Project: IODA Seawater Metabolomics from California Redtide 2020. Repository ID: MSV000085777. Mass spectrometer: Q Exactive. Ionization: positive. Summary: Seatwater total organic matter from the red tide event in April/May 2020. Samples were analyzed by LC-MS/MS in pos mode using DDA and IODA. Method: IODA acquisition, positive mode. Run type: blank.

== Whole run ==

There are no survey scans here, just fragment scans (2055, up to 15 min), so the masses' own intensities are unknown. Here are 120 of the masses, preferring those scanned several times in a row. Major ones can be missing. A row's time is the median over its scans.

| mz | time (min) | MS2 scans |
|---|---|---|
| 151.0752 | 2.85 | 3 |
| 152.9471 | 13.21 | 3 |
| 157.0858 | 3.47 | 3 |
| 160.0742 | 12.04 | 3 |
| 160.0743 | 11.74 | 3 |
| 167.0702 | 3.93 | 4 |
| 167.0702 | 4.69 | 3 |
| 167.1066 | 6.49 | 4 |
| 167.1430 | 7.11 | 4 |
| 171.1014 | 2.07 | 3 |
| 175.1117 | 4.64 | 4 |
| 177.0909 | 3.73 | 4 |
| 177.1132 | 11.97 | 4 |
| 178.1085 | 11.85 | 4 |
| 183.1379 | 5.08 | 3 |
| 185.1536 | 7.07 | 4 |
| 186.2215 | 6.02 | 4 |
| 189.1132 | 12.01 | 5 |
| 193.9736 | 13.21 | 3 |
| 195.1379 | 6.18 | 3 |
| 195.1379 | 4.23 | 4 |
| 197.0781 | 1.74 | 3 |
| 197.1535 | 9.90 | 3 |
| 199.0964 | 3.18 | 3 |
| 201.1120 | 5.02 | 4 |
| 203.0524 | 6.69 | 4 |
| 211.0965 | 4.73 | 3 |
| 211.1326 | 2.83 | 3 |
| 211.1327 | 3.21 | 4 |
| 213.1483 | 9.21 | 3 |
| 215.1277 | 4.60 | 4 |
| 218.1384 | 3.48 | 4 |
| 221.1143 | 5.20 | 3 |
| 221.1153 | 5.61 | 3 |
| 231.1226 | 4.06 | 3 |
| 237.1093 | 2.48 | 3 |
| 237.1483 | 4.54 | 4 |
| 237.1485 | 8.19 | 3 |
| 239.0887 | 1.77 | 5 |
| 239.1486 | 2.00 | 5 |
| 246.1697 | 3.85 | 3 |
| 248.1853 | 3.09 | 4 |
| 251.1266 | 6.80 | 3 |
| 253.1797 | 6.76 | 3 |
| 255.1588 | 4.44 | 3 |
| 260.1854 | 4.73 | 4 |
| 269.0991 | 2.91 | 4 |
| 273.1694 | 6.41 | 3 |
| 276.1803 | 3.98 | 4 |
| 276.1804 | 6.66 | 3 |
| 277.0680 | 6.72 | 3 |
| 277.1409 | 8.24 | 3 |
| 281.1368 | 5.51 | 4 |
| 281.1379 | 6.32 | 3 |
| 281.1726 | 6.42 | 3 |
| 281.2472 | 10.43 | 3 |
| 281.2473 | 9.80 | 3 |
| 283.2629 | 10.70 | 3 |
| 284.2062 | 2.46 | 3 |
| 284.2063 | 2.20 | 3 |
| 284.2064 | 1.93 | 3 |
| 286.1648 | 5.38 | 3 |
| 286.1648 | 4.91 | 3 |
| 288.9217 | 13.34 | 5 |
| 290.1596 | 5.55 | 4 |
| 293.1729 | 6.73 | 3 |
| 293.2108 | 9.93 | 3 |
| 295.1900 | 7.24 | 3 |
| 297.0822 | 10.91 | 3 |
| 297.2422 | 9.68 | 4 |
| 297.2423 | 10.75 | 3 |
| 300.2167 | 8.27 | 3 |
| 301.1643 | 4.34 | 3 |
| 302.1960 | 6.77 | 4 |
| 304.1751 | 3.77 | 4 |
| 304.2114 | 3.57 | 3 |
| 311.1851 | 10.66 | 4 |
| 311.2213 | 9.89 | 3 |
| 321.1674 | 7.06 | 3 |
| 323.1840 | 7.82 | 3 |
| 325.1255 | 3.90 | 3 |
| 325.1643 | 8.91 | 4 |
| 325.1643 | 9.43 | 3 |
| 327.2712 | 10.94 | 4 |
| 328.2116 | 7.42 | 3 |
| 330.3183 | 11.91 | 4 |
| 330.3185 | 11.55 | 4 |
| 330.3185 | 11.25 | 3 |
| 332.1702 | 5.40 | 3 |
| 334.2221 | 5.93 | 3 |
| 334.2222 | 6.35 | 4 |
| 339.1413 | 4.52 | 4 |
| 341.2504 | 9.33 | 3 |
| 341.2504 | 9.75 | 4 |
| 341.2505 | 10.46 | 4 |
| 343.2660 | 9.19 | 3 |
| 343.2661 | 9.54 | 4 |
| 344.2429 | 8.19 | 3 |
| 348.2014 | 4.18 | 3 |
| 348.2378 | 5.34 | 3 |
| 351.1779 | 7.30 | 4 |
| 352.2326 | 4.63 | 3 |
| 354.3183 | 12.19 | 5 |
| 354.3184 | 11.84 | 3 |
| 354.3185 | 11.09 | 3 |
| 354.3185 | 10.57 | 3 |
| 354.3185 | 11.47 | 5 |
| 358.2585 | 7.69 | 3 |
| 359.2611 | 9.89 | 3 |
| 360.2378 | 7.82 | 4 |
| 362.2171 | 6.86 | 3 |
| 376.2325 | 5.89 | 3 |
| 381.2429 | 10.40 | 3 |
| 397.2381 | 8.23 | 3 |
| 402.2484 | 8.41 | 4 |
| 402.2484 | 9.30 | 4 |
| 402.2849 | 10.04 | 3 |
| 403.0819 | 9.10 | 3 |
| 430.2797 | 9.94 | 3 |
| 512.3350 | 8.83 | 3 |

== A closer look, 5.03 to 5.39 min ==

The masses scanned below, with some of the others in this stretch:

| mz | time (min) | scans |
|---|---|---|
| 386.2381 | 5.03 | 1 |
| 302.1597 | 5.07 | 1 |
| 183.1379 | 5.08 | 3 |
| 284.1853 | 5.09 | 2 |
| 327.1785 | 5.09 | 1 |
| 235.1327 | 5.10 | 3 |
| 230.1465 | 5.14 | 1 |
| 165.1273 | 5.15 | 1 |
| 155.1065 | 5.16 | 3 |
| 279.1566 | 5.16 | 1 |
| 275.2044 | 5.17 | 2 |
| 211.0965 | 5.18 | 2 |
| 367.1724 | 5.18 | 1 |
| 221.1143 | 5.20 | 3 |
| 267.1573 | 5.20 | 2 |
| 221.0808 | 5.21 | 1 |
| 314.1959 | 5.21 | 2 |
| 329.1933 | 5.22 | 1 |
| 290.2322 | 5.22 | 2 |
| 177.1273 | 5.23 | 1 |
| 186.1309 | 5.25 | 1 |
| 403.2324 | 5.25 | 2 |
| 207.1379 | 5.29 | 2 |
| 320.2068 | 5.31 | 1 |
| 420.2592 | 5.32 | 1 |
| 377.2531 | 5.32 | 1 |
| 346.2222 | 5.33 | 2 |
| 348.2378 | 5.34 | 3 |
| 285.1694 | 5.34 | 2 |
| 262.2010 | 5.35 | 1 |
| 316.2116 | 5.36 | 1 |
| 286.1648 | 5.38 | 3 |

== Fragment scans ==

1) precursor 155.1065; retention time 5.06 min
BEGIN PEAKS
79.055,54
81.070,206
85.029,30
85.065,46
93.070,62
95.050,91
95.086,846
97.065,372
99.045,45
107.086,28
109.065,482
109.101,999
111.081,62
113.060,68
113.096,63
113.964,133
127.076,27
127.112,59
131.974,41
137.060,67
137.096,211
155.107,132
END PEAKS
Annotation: Ion formula C9H15O2+; adduct and structure open. Confidence 1.00.
Fragment ions:
  m/z 79.055 C6H7+ (C3H8O2 lost)
  m/z 81.070 C6H9+ (C3H6O2 lost)
  m/z 85.065 C5H9O+ (C4H6O lost)
  m/z 93.070 C7H9+ (C2H6O2 lost)
  m/z 95.050 C6H7O+ (C3H8O lost)
  m/z 95.086 C7H11+ (C2H4O2 lost)
  m/z 97.065 C6H9O+ (C3H6O lost)
  m/z 99.045 C5H7O2+ (C4H8 lost)
  m/z 109.065 C7H9O+ (C2H6O lost)
  m/z 109.101 C8H13+ (CH2O2 lost)
  m/z 111.081 C7H11O+ (C2H4O lost)
  m/z 113.060 C6H9O2+ (C3H6 lost)
  m/z 113.096 C7H13O+ (C2H2O lost)
  m/z 127.112 C8H15O+ (CO lost)
  m/z 155.107 C9H15O2+ (precursor)

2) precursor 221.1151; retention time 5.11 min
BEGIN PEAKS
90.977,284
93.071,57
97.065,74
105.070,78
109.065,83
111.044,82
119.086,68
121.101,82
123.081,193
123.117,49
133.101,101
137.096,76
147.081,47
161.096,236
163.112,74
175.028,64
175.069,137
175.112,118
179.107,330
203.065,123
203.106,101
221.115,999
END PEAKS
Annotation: Best ion formula, uncertain: C11H18NaO3+. This spectrum alone may not be enough to confirm it. Confidence 0.78.
Fragment ions:
  m/z 93.071 C7H9+ (C4H9NaO3 lost)
  m/z 97.065 C6H9O+ (C5H9NaO2 lost)
  m/z 105.070 C8H9+
  m/z 109.065 C7H9O+ (C4H9NaO2 lost)
  m/z 111.044 C6H7O2+ (C5H11NaO lost)
  m/z 119.086 C9H11+
  m/z 123.117 C9H15+ (C2H3NaO3 lost)
  m/z 147.081 C10H11O+
  m/z 161.096 C11H13O+
  m/z 163.112 C11H15O+
  m/z 179.107 C11H15O2+
  m/z 221.115 C11H18NaO3+ (precursor)

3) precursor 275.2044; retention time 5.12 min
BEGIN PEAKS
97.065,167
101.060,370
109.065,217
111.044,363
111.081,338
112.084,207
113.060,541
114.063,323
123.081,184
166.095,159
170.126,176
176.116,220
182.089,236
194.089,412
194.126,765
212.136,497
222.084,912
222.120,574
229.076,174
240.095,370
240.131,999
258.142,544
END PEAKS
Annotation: By mass alone: 101.060 C5H9O2+.

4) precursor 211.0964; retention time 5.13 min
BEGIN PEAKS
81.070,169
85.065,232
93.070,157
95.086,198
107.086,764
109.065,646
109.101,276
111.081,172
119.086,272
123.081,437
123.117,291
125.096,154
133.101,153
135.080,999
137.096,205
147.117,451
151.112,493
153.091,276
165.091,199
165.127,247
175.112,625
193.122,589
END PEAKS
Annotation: Ion formula C11H15O4+; adduct and structure open. Confidence 1.00.
Fragment ions:
  m/z 81.070 C6H9+ (C5H6O4 lost)
  m/z 85.065 C5H9O+ (C6H6O3 lost)
  m/z 93.070 C7H9+ (C4H6O4 lost)
  m/z 95.086 C7H11+ (C4H4O4 lost)
  m/z 107.086 C8H11+ (C3H4O4 lost)
  m/z 109.065 C7H9O+ (C4H6O3 lost)
  m/z 109.101 C8H13+ (C3H2O4 lost)
  m/z 111.081 C7H11O+ (C4H4O3 lost)
  m/z 119.086 C9H11+ (C2H4O4 lost)
  m/z 123.117 C9H15+ (C2O4 lost)
  m/z 125.096 C8H13O+ (C3H2O3 lost)
  m/z 153.091 C9H13O2+ (C2H2O2 lost)
  m/z 165.091 C10H13O2+ (CH2O2 lost)

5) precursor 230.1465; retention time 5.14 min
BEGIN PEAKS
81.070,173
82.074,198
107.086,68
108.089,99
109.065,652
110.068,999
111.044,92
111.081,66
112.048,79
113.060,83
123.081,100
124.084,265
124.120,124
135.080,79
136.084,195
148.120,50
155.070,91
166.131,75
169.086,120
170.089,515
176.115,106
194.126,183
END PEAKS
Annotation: Ion formula C12H21O4+; adduct and structure open. The selected precursor is its M+1 isotope peak.

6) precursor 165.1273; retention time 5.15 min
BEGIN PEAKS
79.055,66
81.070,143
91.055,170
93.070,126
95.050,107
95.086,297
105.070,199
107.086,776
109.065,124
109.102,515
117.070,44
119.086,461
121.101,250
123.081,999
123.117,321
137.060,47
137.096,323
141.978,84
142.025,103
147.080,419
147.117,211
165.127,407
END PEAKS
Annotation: Ion formula C11H17O+; adduct and structure open. Confidence 1.00.
Fragment ions:
  m/z 79.055 C6H7+ (C5H10O lost)
  m/z 81.070 C6H9+ (C5H8O lost)
  m/z 91.055 C7H7+ (C4H10O lost)
  m/z 93.070 C7H9+ (C4H8O lost)
  m/z 95.050 C6H7O+ (C5H10 lost)
  m/z 95.086 C7H11+ (C4H6O lost)
  m/z 105.070 C8H9+ (C3H8O lost)
  m/z 107.086 C8H11+ (C3H6O lost)
  m/z 109.065 C7H9O+ (C4H8 lost)
  m/z 109.102 C8H13+ (C3H4O lost)
  m/z 117.070 C9H9+
  m/z 119.086 C9H11+ (C2H6O lost)
  m/z 123.117 C9H15+ (C2H2O lost)
  m/z 147.117 C11H15+ (H2O lost)
  m/z 165.127 C11H17O+ (precursor)

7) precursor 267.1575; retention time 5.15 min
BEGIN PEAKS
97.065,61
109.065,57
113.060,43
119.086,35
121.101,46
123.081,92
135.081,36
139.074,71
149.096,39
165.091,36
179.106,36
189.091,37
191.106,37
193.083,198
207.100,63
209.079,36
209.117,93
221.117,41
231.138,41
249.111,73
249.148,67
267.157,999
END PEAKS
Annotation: Best ion formula, uncertain: C13H24NaO4+. This spectrum alone may not be enough to confirm it. Confidence 0.60.
Fragment ions:
  m/z 97.065 C6H9O+ (C7H15NaO3 lost)
  m/z 109.065 C7H9O+
  m/z 113.060 C6H9O2+ (C7H15NaO2 lost)
  m/z 119.086 C9H11+
  m/z 139.074 C6H12NaO2+ (C7H12O2 lost)
  m/z 149.096 C10H13O+
  m/z 165.091 C10H13O2+
  m/z 193.083 C9H14NaO3+ (C4H10O lost)
  m/z 207.100 C10H16NaO3+ (C3H8O lost)
  m/z 209.079 C9H14NaO4+ (C4H10 lost)
  m/z 267.157 C13H24NaO4+ (precursor)

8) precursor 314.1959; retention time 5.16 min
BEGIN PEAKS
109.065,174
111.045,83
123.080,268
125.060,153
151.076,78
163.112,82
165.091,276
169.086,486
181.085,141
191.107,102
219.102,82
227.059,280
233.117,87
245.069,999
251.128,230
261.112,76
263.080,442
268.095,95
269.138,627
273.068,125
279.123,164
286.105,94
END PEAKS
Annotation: Best ion formula, uncertain: C16H28NO5+.

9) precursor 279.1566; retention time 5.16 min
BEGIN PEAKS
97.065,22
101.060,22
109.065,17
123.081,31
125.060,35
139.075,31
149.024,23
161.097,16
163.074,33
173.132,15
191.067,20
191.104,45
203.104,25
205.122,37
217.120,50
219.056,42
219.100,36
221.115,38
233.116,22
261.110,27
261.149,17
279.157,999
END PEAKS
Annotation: Best ion formula, uncertain: C14H24NaO4+. Confidence 0.51.
Fragment ions:
  m/z 97.065 C6H9O+ (C8H15NaO3 lost)
  m/z 101.060 C5H9O2+ (C9H15NaO2 lost)
  m/z 109.065 C7H9O+ (C7H15NaO3 lost)
  m/z 125.060 C7H9O2+ (C7H15NaO2 lost)
  m/z 139.075 C8H11O2+ (C6H13NaO2 lost)
  m/z 161.097 C11H13O+
  m/z 163.074 C8H12NaO2+ (C6H12O2 lost)
  m/z 173.132 C13H17+
  m/z 191.104 C10H16NaO2+ (C4H8O2 lost)
  m/z 203.104 C11H16NaO2+ (C3H8O2 lost)
  m/z 205.122 C13H17O2+
  m/z 217.120 C12H18NaO2+ (C2H6O2 lost)
  m/z 219.100 C11H16NaO3+ (C3H8O lost)
  m/z 221.115 C11H18NaO3+ (C3H6O lost)
  m/z 233.116 C12H18NaO3+ (C2H6O lost)
  m/z 279.157 C14H24NaO4+ (precursor)

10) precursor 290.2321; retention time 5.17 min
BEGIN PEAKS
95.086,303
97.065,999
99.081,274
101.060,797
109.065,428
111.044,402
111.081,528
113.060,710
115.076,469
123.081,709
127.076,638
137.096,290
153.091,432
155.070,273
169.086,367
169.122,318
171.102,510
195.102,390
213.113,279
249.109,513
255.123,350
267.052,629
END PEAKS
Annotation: Ion C15H32NO4+, likely [M+NH4]+ of C15H28O4; structure open. Confidence 0.72.
Fragment ions:
  m/z 95.086 C7H11+
  m/z 97.065 C6H9O+
  m/z 99.081 C6H11O+ (C9H21NO3 lost)
  m/z 101.060 C5H9O2+ (C10H23NO2 lost)
  m/z 109.065 C7H9O+
  m/z 111.044 C6H7O2+
  m/z 111.081 C7H11O+
  m/z 113.060 C6H9O2+
  m/z 115.076 C6H11O2+ (C9H21NO2 lost)
  m/z 127.076 C7H11O2+
  m/z 153.091 C9H13O2+
  m/z 155.070 C8H11O3+

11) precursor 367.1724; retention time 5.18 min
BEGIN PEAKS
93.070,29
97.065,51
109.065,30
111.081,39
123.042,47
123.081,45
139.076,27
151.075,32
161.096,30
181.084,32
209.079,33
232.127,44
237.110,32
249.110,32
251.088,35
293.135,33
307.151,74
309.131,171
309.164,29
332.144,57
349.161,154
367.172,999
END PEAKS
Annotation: Ion C17H28NaO7+, likely [M+Na]+ of C17H28O7; structure open. Confidence 0.81.
Fragment ions:
  m/z 93.070 C7H9+
  m/z 97.065 C6H9O+
  m/z 109.065 C7H9O+
  m/z 111.081 C7H11O+
  m/z 123.042 C5H8NaO2+
  m/z 139.076 C8H11O2+
  m/z 161.096 C11H13O+
  m/z 181.084 C8H14NaO3+ (C9H14O4 lost)
  m/z 209.079 C9H14NaO4+ (C8H14O3 lost)
  m/z 237.110 C11H18NaO4+ (C6H10O3 lost)
  m/z 249.110 C12H18NaO4+ (C5H10O3 lost)
  m/z 309.131 C14H22NaO6+ (C3H6O lost)
  m/z 367.172 C17H28NaO7+ (precursor)

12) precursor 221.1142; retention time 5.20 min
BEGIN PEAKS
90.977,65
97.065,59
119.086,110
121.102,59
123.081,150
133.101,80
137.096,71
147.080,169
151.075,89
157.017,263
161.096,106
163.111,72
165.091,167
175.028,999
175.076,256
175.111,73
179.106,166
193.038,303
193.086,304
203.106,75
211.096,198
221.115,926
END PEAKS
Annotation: Best ion formula, uncertain: C11H18NaO3+. This spectrum alone may not be enough to confirm it. Some main peaks are unassigned, so the spectrum may be mixed.

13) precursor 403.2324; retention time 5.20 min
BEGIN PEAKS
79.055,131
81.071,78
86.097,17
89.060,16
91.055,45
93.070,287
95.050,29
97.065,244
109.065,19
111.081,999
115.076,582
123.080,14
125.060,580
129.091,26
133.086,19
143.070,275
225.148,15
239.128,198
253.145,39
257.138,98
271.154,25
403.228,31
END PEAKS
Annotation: Ion C20H35O8+, likely [M+H]+ of C20H34O8; structure open. Confidence 0.74.
Fragment ions:
  m/z 79.055 C6H7+
  m/z 81.071 C6H9+
  m/z 91.055 C7H7+
  m/z 93.070 C7H9+
  m/z 97.065 C6H9O+
  m/z 111.081 C7H11O+
  m/z 115.076 C6H11O2+
  m/z 125.060 C7H9O2+
  m/z 143.070 C7H11O3+
  m/z 239.128 C13H19O4+ (C7H16O4 lost)

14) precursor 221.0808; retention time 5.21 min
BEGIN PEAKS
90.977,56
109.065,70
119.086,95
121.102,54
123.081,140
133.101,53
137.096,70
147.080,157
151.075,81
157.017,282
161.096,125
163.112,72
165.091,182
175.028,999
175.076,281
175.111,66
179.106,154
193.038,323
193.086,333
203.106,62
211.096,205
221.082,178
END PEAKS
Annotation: Ion formula C12H13O4+; adduct and structure open.

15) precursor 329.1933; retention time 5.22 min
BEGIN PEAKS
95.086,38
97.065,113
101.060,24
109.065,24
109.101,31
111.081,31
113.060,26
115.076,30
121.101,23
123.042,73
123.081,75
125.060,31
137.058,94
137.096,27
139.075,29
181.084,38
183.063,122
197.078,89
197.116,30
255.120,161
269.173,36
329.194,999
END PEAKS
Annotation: Best ion formula, uncertain: C15H30NaO6+. Confidence 0.54.
Fragment ions:
  m/z 95.086 C7H11+
  m/z 97.065 C6H9O+
  m/z 101.060 C5H9O2+
  m/z 109.065 C7H9O+
  m/z 109.101 C8H13+
  m/z 111.081 C7H11O+
  m/z 113.060 C6H9O2+
  m/z 115.076 C6H11O2+
  m/z 123.042 C5H8NaO2+
  m/z 125.060 C7H9O2+
  m/z 137.058 C6H10NaO2+ (C9H20O4 lost)
  m/z 181.084 C8H14NaO3+ (C7H16O3 lost)
  m/z 183.063 C7H12NaO4+ (C8H18O2 lost)
  m/z 197.078 C8H14NaO4+ (C7H16O2 lost)
  m/z 197.116 C9H18NaO3+ (C6H12O3 lost)
  m/z 255.120 C11H20NaO5+ (C4H10O lost)
  m/z 269.173 C13H26NaO4+ (C2H4O2 lost)
  m/z 329.194 C15H30NaO6+ (precursor)

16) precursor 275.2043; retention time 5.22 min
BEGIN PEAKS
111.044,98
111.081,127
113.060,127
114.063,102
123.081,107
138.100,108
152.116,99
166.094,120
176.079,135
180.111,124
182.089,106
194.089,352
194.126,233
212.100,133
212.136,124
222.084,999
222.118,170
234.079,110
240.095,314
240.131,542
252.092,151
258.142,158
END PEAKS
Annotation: No annotation.

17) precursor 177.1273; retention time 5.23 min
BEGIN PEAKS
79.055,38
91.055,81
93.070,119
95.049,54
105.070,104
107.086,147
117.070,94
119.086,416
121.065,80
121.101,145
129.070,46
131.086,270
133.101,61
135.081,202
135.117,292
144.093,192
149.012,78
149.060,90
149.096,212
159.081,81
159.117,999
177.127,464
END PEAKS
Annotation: Ion formula C12H17O+; adduct and structure open. Confidence 1.00.
Fragment ions:
  m/z 91.055 C7H7+ (C5H10O lost)
  m/z 93.070 C7H9+ (C5H8O lost)
  m/z 95.049 C6H7O+ (C6H10 lost)
  m/z 105.070 C8H9+ (C4H8O lost)
  m/z 107.086 C8H11+ (C4H6O lost)
  m/z 117.070 C9H9+ (C3H8O lost)
  m/z 119.086 C9H11+ (C3H6O lost)
  m/z 121.065 C8H9O+ (C4H8 lost)
  m/z 129.070 C10H9+
  m/z 131.086 C10H11+ (C2H6O lost)
  m/z 135.117 C10H15+ (C2H2O lost)
  m/z 144.093 C11H12+•
  m/z 149.096 C10H13O+ (C2H4 lost)
  m/z 159.117 C12H15+ (H2O lost)
  m/z 177.127 C12H17O+ (precursor)

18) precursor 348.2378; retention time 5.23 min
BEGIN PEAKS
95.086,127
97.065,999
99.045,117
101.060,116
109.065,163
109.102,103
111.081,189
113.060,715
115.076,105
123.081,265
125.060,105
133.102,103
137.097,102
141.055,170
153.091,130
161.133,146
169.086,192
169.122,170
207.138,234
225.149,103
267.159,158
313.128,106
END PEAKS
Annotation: Ion C17H34NO6+, likely [M+NH4]+ of C17H30O6; structure open. Confidence 0.78.
Fragment ions:
  m/z 95.086 C7H11+
  m/z 97.065 C6H9O+
  m/z 99.045 C5H7O2+
  m/z 101.060 C5H9O2+
  m/z 109.065 C7H9O+
  m/z 109.102 C8H13+
  m/z 111.081 C7H11O+
  m/z 113.060 C6H9O2+
  m/z 115.076 C6H11O2+
  m/z 125.060 C7H9O2+
  m/z 141.055 C7H9O3+
  m/z 153.091 C9H13O2+
  m/z 161.133 C12H17+
  m/z 169.086 C9H13O3+
  m/z 169.122 C10H17O2+ (C7H17NO4 lost)
  m/z 267.159 C15H23O4+

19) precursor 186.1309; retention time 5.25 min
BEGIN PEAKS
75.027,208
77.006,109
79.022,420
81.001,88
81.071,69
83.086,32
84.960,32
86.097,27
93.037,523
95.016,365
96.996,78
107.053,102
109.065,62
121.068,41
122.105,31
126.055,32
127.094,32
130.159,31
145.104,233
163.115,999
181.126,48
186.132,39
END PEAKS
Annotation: By mass alone: 81.071 C6H9+.

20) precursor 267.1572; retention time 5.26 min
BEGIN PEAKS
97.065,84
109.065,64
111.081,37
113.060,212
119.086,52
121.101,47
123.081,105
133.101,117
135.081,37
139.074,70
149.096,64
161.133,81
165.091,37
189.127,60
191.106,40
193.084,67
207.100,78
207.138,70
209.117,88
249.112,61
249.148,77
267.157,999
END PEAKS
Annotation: Mass differences fit H2O to 249.148, C2H4O2 to 207.138. By mass alone: 161.133 C12H17+, 113.060 C6H9O2+, 111.081 C7H11O+, 97.065 C6H9O+.

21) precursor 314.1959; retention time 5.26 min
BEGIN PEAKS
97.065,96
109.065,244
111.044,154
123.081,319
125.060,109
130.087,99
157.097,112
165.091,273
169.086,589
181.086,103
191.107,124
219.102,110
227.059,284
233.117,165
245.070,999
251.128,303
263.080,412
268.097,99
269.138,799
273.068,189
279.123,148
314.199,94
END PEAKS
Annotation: Best ion formula, uncertain: C16H28NO5+. Confidence 0.52.
Fragment ions:
  m/z 97.065 C6H9O+
  m/z 109.065 C7H9O+
  m/z 111.044 C6H7O2+
  m/z 125.060 C7H9O2+ (C9H19NO3 lost)
  m/z 165.091 C10H13O2+ (C6H15NO3 lost)
  m/z 169.086 C9H13O3+ (C7H15NO2 lost)
  m/z 181.086 C10H13O3+ (C6H15NO2 lost)
  m/z 219.102 C13H15O3+
  m/z 251.128 C14H19O4+
  m/z 269.138 C14H21O5+ (C2H7N lost)
  m/z 314.199 C16H28NO5+ (precursor)

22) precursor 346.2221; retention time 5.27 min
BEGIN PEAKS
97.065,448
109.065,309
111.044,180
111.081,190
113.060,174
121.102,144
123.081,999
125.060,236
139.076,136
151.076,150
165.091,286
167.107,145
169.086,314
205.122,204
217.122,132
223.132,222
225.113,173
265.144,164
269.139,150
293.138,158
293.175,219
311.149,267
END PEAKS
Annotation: Best ion formula, uncertain: C17H32NO6+. Confidence 0.81.
Fragment ions:
  m/z 97.065 C6H9O+
  m/z 109.065 C7H9O+
  m/z 111.044 C6H7O2+
  m/z 111.081 C7H11O+
  m/z 113.060 C6H9O2+
  m/z 125.060 C7H9O2+
  m/z 139.076 C8H11O2+
  m/z 151.076 C9H11O2+
  m/z 165.091 C10H13O2+
  m/z 167.107 C10H15O2+ (C7H17NO4 lost)
  m/z 169.086 C9H13O3+ (C8H19NO3 lost)
  m/z 217.122 C14H17O2+
  m/z 265.144 C15H21O4+
  m/z 269.139 C14H21O5+
  m/z 293.175 C17H25O4+ (2 H2O + NH3 lost)

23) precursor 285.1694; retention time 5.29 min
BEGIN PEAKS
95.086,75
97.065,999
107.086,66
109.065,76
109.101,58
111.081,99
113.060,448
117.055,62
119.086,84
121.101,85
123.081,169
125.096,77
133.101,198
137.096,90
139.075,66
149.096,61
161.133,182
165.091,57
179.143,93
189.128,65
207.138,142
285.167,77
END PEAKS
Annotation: Ion C15H25O5+, likely [M+H]+ of C15H24O5; structure open. Confidence 0.76.
Fragment ions:
  m/z 95.086 C7H11+ (C8H14O5 lost)
  m/z 97.065 C6H9O+ (C9H16O4 lost)
  m/z 107.086 C8H11+ (C7H14O5 lost)
  m/z 109.065 C7H9O+ (C8H16O4 lost)
  m/z 109.101 C8H13+ (C7H12O5 lost)
  m/z 111.081 C7H11O+ (C8H14O4 lost)
  m/z 113.060 C6H9O2+ (C9H16O3 lost)
  m/z 117.055 C5H9O3+ (C10H16O2 lost)
  m/z 119.086 C9H11+ (C6H14O5 lost)
  m/z 125.096 C8H13O+ (C7H12O4 lost)
  m/z 139.075 C8H11O2+ (C7H14O3 lost)
  m/z 149.096 C10H13O+ (C5H12O4 lost)
  m/z 161.133 C12H17+ (C3H8O5 lost)
  m/z 165.091 C10H13O2+ (C5H12O3 lost)
  m/z 179.143 C12H19O+ (C3H6O4 lost)
  m/z 189.128 C13H17O+
  m/z 207.138 C13H19O2+ (C2H6O3 lost)
  m/z 285.167 C15H25O5+ (precursor)

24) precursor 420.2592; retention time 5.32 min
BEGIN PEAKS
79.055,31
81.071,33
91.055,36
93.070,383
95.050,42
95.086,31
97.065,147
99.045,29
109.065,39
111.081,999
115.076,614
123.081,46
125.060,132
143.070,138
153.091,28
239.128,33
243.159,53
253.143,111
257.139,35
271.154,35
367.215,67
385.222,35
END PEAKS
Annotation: Appears at about the same time as scan 13, and together they fit one molecule, C20H34O8, as [M+H]+ there and [M+NH4]+ here. That would make the ion C20H38NO8+.
Fragment ions:
  m/z 93.070 C7H9+
  m/z 95.050 C6H7O+
  m/z 97.065 C6H9O+
  m/z 111.081 C7H11O+
  m/z 115.076 C6H11O2+
  m/z 125.060 C7H9O2+
  m/z 143.070 C7H11O3+
  m/z 243.159 C13H23O4+ (C7H15NO4 lost)

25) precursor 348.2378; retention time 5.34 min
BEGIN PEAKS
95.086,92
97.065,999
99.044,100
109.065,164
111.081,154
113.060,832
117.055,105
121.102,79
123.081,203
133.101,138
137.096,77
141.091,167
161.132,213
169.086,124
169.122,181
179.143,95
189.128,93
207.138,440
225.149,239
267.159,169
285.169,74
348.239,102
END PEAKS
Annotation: Ion C17H34NO6+, likely [M+NH4]+ of C17H30O6; structure open. Confidence 0.78.
Fragment ions:
  m/z 95.086 C7H11+
  m/z 97.065 C6H9O+
  m/z 99.044 C5H7O2+
  m/z 109.065 C7H9O+
  m/z 111.081 C7H11O+
  m/z 113.060 C6H9O2+
  m/z 117.055 C5H9O3+
  m/z 141.091 C8H13O2+
  m/z 161.132 C12H17+
  m/z 169.086 C9H13O3+
  m/z 169.122 C10H17O2+ (C7H17NO4 lost)
  m/z 179.143 C12H19O+
  m/z 189.128 C13H17O+
  m/z 267.159 C15H23O4+
  m/z 348.239 C17H34NO6+ (precursor)

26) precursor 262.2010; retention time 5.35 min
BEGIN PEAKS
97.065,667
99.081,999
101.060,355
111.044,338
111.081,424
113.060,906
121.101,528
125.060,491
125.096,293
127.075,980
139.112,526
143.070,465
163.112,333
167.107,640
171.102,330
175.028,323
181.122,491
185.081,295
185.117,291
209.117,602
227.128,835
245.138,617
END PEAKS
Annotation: Ion C13H28NO4+, likely [M+NH4]+ of C13H24O4; structure open. Confidence 0.85.
Fragment ions:
  m/z 97.065 C6H9O+
  m/z 99.081 C6H11O+ (C7H17NO3 lost)
  m/z 101.060 C5H9O2+ (C8H19NO2 lost)
  m/z 111.044 C6H7O2+
  m/z 111.081 C7H11O+
  m/z 113.060 C6H9O2+
  m/z 125.060 C7H9O2+
  m/z 125.096 C8H13O+
  m/z 127.075 C7H11O2+
  m/z 139.112 C9H15O+
  m/z 143.070 C7H11O3+
  m/z 163.112 C11H15O+
  m/z 167.107 C10H15O2+
  m/z 181.122 C11H17O2+
  m/z 185.117 C10H17O3+

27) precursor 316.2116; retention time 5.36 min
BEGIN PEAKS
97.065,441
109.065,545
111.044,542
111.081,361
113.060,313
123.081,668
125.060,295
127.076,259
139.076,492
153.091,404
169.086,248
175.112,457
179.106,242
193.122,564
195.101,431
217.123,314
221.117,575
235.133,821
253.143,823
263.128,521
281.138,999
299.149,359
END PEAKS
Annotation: Ion C16H30NO5+, likely [M+NH4]+ of C16H26O5; structure open. Confidence 0.77.
Fragment ions:
  m/z 97.065 C6H9O+
  m/z 109.065 C7H9O+
  m/z 111.044 C6H7O2+
  m/z 111.081 C7H11O+
  m/z 113.060 C6H9O2+
  m/z 125.060 C7H9O2+ (C9H21NO3 lost)
  m/z 127.076 C7H11O2+ (C9H19NO3 lost)
  m/z 139.076 C8H11O2+ (C8H19NO3 lost)
  m/z 153.091 C9H13O2+ (C7H17NO3 lost)
  m/z 169.086 C9H13O3+ (C7H17NO2 lost)
  m/z 217.123 C14H17O2+
  m/z 221.117 C13H17O3+
  m/z 235.133 C14H19O3+
  m/z 253.143 C14H21O4+

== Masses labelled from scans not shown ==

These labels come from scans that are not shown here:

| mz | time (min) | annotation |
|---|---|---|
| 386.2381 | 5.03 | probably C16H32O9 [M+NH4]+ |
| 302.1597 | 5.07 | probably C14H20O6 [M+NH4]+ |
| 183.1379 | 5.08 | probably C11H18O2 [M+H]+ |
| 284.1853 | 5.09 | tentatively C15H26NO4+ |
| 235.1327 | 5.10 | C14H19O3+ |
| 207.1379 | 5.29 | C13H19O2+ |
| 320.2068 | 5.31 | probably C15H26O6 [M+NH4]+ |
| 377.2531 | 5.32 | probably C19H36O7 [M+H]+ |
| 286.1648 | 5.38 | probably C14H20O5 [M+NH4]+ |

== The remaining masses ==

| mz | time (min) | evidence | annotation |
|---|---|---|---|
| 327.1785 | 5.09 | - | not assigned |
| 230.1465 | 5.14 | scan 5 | perhaps an isotope peak of C12H21O4+ |
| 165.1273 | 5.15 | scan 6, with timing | probably [M+H-H2O]+ of the molecule that gives 183.1379 (C11H18O2) |
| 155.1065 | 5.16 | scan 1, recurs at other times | C9H15O2+ (perhaps background, or a peak's tail) |
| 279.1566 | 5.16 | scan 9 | tentatively C14H24NaO4+ |
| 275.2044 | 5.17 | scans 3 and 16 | not assigned |
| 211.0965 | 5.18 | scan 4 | C11H15O4+ |
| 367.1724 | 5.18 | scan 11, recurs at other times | probably C17H28O7 [M+Na]+ (perhaps background, or a peak's tail) |
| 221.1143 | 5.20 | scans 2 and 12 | tentatively C11H18NaO3+ |
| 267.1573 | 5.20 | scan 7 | tentatively C13H24NaO4+ |
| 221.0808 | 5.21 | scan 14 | probably C12H13O4+ |
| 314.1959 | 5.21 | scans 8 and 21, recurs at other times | tentatively C16H28NO5+ (perhaps background, or a peak's tail) |
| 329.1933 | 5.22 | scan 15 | tentatively C15H30NaO6+ |
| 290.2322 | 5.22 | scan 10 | probably C15H28O4 [M+NH4]+ |
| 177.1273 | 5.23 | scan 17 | C12H17O+ |
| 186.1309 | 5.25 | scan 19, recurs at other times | not assigned (perhaps background, or a peak's tail) |
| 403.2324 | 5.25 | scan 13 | probably C20H34O8 [M+H]+ |
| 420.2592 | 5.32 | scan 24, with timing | probably [M+NH4]+ of the molecule that gives 403.2324 (C20H34O8) |
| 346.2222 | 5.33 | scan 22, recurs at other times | tentatively C17H32NO6+ (perhaps background, or a peak's tail) |
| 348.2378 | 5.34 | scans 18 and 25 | probably C17H30O6 [M+NH4]+ |
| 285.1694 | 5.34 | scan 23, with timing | probably [M+H-H2O]+ of the molecule that gives 320.2068 (C15H26O6) |
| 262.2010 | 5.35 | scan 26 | probably C13H24O4 [M+NH4]+ |
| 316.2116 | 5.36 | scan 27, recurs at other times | probably C16H26O5 [M+NH4]+ (perhaps background, or a peak's tail) |

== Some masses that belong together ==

- At 5.08 min, 2 masses probably come from one molecule, C11H18O2: 183.1379 [M+H]+ and 165.1273 [M+H-H2O]+.
- At 5.25 min, 2 masses probably come from one molecule, C20H34O8: 403.2324 [M+H]+ and 420.2592 [M+NH4]+.
- At 5.31 min, 2 masses probably come from one molecule, C15H26O6: 320.2068 [M+NH4]+ and 285.1694 [M+H-H2O]+.